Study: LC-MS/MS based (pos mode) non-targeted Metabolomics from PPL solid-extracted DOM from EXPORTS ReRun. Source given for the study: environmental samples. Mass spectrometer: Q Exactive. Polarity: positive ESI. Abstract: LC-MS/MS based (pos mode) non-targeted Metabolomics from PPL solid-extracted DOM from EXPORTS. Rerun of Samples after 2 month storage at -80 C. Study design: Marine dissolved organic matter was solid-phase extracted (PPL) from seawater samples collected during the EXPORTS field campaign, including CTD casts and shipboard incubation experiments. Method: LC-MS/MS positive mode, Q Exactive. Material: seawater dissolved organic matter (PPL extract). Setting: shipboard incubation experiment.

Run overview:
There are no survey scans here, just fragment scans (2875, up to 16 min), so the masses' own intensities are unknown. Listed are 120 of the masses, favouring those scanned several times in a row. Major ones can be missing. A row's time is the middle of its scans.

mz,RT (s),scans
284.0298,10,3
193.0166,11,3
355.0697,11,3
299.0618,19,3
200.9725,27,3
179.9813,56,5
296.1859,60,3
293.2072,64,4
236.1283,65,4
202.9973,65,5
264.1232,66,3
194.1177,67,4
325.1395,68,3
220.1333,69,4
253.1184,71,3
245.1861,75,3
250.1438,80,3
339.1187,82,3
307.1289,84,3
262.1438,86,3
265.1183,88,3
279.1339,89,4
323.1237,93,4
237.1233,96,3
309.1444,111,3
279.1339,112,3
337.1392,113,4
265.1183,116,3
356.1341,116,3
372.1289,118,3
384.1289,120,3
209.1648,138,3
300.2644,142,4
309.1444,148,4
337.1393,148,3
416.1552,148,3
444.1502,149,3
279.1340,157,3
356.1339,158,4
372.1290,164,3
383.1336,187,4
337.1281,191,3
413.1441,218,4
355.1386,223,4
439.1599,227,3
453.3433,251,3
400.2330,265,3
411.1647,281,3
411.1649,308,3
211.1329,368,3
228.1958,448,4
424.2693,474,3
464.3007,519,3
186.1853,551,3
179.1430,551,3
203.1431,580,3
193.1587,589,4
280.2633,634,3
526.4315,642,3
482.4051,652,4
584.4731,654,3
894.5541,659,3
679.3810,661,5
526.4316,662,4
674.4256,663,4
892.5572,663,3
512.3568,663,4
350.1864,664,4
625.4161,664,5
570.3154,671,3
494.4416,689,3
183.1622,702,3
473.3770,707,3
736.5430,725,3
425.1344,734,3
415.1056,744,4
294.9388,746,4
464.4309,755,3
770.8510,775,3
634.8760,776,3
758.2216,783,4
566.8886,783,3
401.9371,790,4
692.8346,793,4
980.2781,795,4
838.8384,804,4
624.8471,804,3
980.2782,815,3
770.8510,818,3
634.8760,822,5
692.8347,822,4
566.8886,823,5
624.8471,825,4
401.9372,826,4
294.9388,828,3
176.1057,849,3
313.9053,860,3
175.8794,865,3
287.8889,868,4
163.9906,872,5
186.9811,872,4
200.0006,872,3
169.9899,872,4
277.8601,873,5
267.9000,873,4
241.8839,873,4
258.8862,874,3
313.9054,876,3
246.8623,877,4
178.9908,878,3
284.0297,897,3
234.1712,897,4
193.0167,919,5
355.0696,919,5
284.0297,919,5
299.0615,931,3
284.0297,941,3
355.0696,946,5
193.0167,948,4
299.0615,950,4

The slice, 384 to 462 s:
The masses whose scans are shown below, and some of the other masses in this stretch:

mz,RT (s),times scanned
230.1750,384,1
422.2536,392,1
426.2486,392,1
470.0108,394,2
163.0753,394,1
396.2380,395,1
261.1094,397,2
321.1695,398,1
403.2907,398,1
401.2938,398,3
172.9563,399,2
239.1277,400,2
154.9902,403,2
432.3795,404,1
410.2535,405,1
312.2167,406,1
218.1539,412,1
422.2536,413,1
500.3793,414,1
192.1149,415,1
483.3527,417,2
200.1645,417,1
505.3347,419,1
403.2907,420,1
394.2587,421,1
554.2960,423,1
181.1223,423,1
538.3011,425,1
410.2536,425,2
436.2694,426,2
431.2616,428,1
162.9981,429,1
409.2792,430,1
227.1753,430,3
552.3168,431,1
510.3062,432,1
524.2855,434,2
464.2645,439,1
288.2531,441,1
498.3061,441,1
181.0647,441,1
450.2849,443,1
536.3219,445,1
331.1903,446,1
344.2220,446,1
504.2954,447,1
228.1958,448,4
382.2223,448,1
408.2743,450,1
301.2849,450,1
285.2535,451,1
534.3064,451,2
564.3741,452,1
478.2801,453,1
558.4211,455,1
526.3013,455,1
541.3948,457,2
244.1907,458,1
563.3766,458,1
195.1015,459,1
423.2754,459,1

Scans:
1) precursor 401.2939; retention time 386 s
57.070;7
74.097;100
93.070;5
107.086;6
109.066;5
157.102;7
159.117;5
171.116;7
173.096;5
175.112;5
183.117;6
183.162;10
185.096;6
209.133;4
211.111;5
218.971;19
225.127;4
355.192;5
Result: Fragments with one fitting formula: 159.117 C12H15+, 157.102 C12H13+, 107.086 C8H11+, 93.070 C7H9+, 74.097 C4H12N+, 57.070 C4H9+.

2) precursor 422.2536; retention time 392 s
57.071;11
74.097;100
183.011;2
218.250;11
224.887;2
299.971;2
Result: Ion formula probably C23H36NO6+.
Peaks: 57.071 C4H9+ | 74.097 C4H12N+

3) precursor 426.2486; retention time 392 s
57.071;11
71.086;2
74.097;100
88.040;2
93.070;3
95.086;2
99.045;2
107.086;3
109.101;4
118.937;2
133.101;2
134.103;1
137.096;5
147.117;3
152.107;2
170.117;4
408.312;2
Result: Ion formula probably C22H36NO7+. A better scan would help confirm this.
Peaks: 57.071 C4H9+ | 74.097 C4H12N+ | 137.096 C9H13O+

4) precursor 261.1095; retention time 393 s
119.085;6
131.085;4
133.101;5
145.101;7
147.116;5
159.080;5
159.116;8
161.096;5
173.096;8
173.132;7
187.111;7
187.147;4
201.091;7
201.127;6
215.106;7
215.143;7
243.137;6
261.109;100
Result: C13H18NaO4+; most likely C13H18O4 as [M+Na]+. No structure assigned.
Peaks: 119.085 C9H11+ | 131.085 C10H11+ | 133.101 C10H13+ | 145.101 C11H13+ | 147.116 C11H15+ | 159.080 C11H11O+ | 161.096 C11H13O+ | 173.096 C12H13O+ | 201.091 C13H13O2+ | 215.106 C12H16NaO2+ | 261.109 C13H18NaO4+ (precursor)

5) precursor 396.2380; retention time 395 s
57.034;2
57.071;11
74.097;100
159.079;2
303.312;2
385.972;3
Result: Ion formula probably C21H34NO6+.
Peaks: 57.071 C4H9+ | 74.097 C4H12N+

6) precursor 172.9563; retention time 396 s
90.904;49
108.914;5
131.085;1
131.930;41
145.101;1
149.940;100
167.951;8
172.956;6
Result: Reads as inorganic or metal-containing ion.

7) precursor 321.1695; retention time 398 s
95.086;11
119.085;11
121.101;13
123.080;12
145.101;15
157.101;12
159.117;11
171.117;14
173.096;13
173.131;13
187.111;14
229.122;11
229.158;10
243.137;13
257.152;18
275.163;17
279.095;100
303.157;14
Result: Ion formula C18H25O5+; adduct and structure open. A better scan would help confirm this.

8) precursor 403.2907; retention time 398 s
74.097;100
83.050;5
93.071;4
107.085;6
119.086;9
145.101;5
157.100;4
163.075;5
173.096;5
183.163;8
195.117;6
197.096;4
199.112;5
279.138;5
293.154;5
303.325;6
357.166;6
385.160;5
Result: Fragments with one fitting formula: 119.086 C9H11+, 107.085 C8H11+, 74.097 C4H12N+.

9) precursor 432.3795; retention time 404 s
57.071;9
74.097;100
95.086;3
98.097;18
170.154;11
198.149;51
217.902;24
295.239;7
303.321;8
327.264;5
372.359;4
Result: Fragments with one fitting formula: 74.097 C4H12N+. Formula candidates: C23H50N3O4+ 0.40.

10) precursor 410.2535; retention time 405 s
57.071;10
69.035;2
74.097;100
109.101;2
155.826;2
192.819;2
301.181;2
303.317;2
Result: Ion formula probably C22H36NO6+.
Peaks: 57.071 C4H9+ | 74.097 C4H12N+
Chance of each structure for C22H35NO6 [M+H]+: CCCCNC(=O)C1OC2OC3(CCCCC3)OC2C2OC3(CCCCC3)OC12 0.25 | something else 0.75

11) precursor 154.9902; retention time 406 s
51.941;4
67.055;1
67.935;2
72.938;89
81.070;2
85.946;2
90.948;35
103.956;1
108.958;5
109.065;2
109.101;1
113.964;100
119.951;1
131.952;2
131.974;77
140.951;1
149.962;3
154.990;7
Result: Reads as inorganic or metal-containing ion.

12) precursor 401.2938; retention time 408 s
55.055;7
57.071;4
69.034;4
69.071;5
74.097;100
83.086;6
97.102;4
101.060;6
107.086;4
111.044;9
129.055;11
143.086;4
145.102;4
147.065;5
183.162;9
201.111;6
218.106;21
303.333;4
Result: Fragments with one fitting formula: 147.065 C6H11O4+, 129.055 C6H9O3+, 111.044 C6H7O2+, 101.060 C5H9O2+, 74.097 C4H12N+.

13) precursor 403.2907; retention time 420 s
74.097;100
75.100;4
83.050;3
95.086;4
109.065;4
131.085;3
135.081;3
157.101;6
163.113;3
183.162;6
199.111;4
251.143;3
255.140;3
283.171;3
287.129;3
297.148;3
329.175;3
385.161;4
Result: Fragments with one fitting formula: 157.101 C12H13+, 74.097 C4H12N+.

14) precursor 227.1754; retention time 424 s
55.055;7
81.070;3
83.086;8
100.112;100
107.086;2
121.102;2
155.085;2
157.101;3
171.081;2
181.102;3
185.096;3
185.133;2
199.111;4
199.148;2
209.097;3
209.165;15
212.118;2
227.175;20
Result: C12H23N2O2+; most likely C12H22N2O2 as [M+H]+. No structure assigned.
Peaks: 55.055 C4H7+ | 83.086 C6H11+ | 100.112 C6H14N+ | 209.165 C12H21N2O+ | 227.175 C12H23N2O2+ (precursor)
Chance of each structure for C12H22N2O2 [M+H]+: 1,8-diazacyclotetradecane-2,7-dione, O=C1CCCCC(=O)NCCCCCCN1 0.36 | something else 0.64

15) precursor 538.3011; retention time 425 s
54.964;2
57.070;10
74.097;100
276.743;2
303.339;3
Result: Fragments with one fitting formula: 74.097 C4H12N+, 57.070 C4H9+. Formula candidates: C28H44NO9+ 0.63.

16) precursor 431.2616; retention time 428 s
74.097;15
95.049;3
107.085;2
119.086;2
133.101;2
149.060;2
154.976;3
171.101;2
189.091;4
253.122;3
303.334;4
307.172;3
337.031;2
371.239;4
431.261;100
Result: Ion formula probably C20H40NaO8+. Another ion of the same compound would help confirm this.

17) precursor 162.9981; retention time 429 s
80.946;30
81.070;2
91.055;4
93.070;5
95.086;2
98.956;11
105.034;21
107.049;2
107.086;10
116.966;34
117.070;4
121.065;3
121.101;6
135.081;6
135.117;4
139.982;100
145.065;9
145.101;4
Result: Reads as inorganic or metal-containing ion. A better scan would help confirm this.

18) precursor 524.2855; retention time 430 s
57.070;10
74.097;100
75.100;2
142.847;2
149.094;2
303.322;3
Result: Fragments with one fitting formula: 74.097 C4H12N+, 57.070 C4H9+. Formula candidates: C27H42NO9+ 0.68.

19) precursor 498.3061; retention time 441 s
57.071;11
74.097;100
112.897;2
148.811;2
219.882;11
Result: Ion formula probably C26H44NO8+. Another ion of the same compound would help confirm this.
Peaks: 57.071 C4H9+ | 74.097 C4H12N+

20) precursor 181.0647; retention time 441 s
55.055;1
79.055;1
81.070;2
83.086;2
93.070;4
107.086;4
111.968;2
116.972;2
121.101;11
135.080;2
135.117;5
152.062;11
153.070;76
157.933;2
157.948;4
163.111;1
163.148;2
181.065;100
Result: Ion formula C13H9O+; adduct and structure open. A better scan would help confirm this.
Peaks: 152.062 C12H8+• | 153.070 C12H9+
Chance of each structure: Fluorenone, O=C1c2ccccc2-c2ccccc21 as [M+H]+ 0.25 | 4-phenylbenzoic-acid, O=C(O)c1ccc(-c2ccccc2)cc1 as [M+H-H2O]+ 0.04 | 2-phenylbenzoic acid, O=C(O)c1ccccc1-c1ccccc1 as [M+H-H2O]+ 0.03 | Phenalen-1-one, O=C1C=Cc2cccc3cccc1c23 as [M+H]+ 0.03 | something else 0.65

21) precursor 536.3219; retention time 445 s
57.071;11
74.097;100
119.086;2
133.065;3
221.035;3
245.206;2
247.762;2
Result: Fragments with one fitting formula: 74.097 C4H12N+. Formula candidates: C29H46NO8+ 0.52.

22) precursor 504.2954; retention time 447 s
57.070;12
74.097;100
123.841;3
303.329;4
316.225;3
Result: Ion formula probably C28H42NO7+. Another ion of the same compound would help confirm this.
Peaks: 57.070 C4H9+ | 74.097 C4H12N+

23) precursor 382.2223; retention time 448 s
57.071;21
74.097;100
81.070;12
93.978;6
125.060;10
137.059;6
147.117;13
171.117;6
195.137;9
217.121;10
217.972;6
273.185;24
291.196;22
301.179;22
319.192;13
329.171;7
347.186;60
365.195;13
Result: Ion formula C20H32NO6+; adduct and structure open.
Peaks: 57.071 C4H9+ | 81.070 C6H9+ | 125.060 C7H9O2+ | 137.059 C8H9O2+ | 147.117 C11H15+ | 171.117 C13H15+ | 273.185 C18H25O2+ | 291.196 C18H27O3+ | 319.192 C19H27O4+ | 347.186 C20H27O5+

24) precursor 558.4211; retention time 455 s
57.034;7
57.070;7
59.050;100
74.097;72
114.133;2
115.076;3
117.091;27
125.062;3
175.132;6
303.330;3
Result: Ion formula C27H60NO10+; adduct and structure open.
Peaks: 57.034 C3H5O+ | 57.070 C4H9+ | 59.050 C3H7O+ | 117.091 C6H13O2+ | 175.132 C9H19O3+

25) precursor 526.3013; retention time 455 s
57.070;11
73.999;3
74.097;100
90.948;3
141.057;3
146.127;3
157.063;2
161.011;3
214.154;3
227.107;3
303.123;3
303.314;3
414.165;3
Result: Ion formula probably C27H44NO9+. Another ion of the same compound would help confirm this.
Peaks: 57.070 C4H9+ | 74.097 C4H12N+

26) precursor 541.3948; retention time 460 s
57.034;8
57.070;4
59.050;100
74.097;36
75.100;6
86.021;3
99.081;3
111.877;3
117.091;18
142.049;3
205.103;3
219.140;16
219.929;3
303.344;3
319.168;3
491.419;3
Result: [M+H]+ of C27H56O10, probably PPG (9), CC(O)COC(C)COC(C)COC(C)COC(C)COC(C)COC(C)COC(C)COC(C)CO. A better scan would help confirm this.
Peaks: 57.034 C3H5O+ | 59.050 C3H7O+ | 117.091 C6H13O2+
Chance of each structure for C27H56O10 [M+H]+: PPG (9), CC(O)COC(C)COC(C)COC(C)COC(C)COC(C)COC(C)COC(C)COC(C)CO 0.87 | something else 0.13

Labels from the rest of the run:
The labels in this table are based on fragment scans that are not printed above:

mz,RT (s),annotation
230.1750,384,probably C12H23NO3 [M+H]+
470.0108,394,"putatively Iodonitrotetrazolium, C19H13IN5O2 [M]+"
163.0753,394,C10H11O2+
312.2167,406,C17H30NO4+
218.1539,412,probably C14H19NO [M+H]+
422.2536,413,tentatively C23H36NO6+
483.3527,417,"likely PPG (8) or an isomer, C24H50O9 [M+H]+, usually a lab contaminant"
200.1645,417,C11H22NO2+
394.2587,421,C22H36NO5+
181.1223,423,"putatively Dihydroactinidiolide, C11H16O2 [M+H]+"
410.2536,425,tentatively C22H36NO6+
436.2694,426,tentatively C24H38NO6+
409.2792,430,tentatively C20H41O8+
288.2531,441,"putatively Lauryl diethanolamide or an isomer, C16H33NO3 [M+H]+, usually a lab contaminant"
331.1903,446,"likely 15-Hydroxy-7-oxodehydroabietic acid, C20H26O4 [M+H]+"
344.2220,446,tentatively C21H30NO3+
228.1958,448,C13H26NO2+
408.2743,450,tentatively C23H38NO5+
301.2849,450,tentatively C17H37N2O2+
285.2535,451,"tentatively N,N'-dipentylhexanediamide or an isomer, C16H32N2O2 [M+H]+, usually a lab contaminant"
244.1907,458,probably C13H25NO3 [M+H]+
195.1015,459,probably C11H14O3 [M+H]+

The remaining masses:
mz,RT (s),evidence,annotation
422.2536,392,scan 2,tentatively C23H36NO6+
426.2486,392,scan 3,tentatively C22H36NO7+
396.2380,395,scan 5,tentatively C21H34NO6+
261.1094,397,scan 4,probably C13H18O4 [M+Na]+
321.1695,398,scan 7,probably C18H25O5+
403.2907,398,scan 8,not assigned
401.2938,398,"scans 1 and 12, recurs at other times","not assigned (perhaps background, or a peak's tail)"
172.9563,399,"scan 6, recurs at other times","probably an inorganic or metal-containing ion (perhaps background, or a peak's tail)"
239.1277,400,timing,probably [M+H]+ of the molecule that gives 261.1094 (C13H18O4)
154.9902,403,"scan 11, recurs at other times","probably an inorganic or metal-containing ion (perhaps background, or a peak's tail)"
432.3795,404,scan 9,not assigned
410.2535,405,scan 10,tentatively C22H36NO6+
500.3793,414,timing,"probably [M+NH4]+ of the molecule that gives 483.3527 (likely PPG (8) or an isomer), usually a lab contaminant"
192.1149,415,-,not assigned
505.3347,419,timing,"probably [M+Na]+ of the molecule that gives 483.3527 (likely PPG (8) or an isomer), usually a lab contaminant"
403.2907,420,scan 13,not assigned
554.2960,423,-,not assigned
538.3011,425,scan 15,not assigned
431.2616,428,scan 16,tentatively C20H40NaO8+
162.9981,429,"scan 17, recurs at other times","probably an inorganic or metal-containing ion (perhaps background, or a peak's tail)"
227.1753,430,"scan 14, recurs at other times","probably C12H22N2O2 [M+H]+ (perhaps background, or a peak's tail)"
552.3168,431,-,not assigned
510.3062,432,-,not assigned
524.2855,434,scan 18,not assigned
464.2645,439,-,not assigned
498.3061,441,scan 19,tentatively C26H44NO8+
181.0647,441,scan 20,probably C13H9O+
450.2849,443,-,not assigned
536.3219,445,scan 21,not assigned
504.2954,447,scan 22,tentatively C28H42NO7+
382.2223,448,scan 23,C20H32NO6+
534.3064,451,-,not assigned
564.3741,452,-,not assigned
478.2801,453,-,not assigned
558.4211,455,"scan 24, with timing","probably [M+NH4]+ of the molecule that gives 541.3948 (likely PPG (9)), usually a lab contaminant"
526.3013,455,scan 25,tentatively C27H44NO9+
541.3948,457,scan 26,"likely PPG (9), C27H56O10 [M+H]+, usually a lab contaminant"
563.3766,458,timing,"probably [M+Na]+ of the molecule that gives 541.3948 (likely PPG (9)), usually a lab contaminant"
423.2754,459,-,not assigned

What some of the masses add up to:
- At 397 s, 2 masses probably come from one molecule, C13H18O4: 261.1094 [M+Na]+ and 239.1277 [M+H]+.
- At 417 s, 3 masses probably come from one molecule, likely PPG (8) or an isomer (C24H50O9), usually a lab contaminant: 483.3527 [M+H]+, 505.3347 [M+Na]+ and 500.3793 [M+NH4]+.
- At 457 s, 3 masses probably come from one molecule, likely PPG (9) (C27H56O10), usually a lab contaminant: 541.3948 [M+H]+, 563.3766 [M+Na]+ and 558.4211 [M+NH4]+.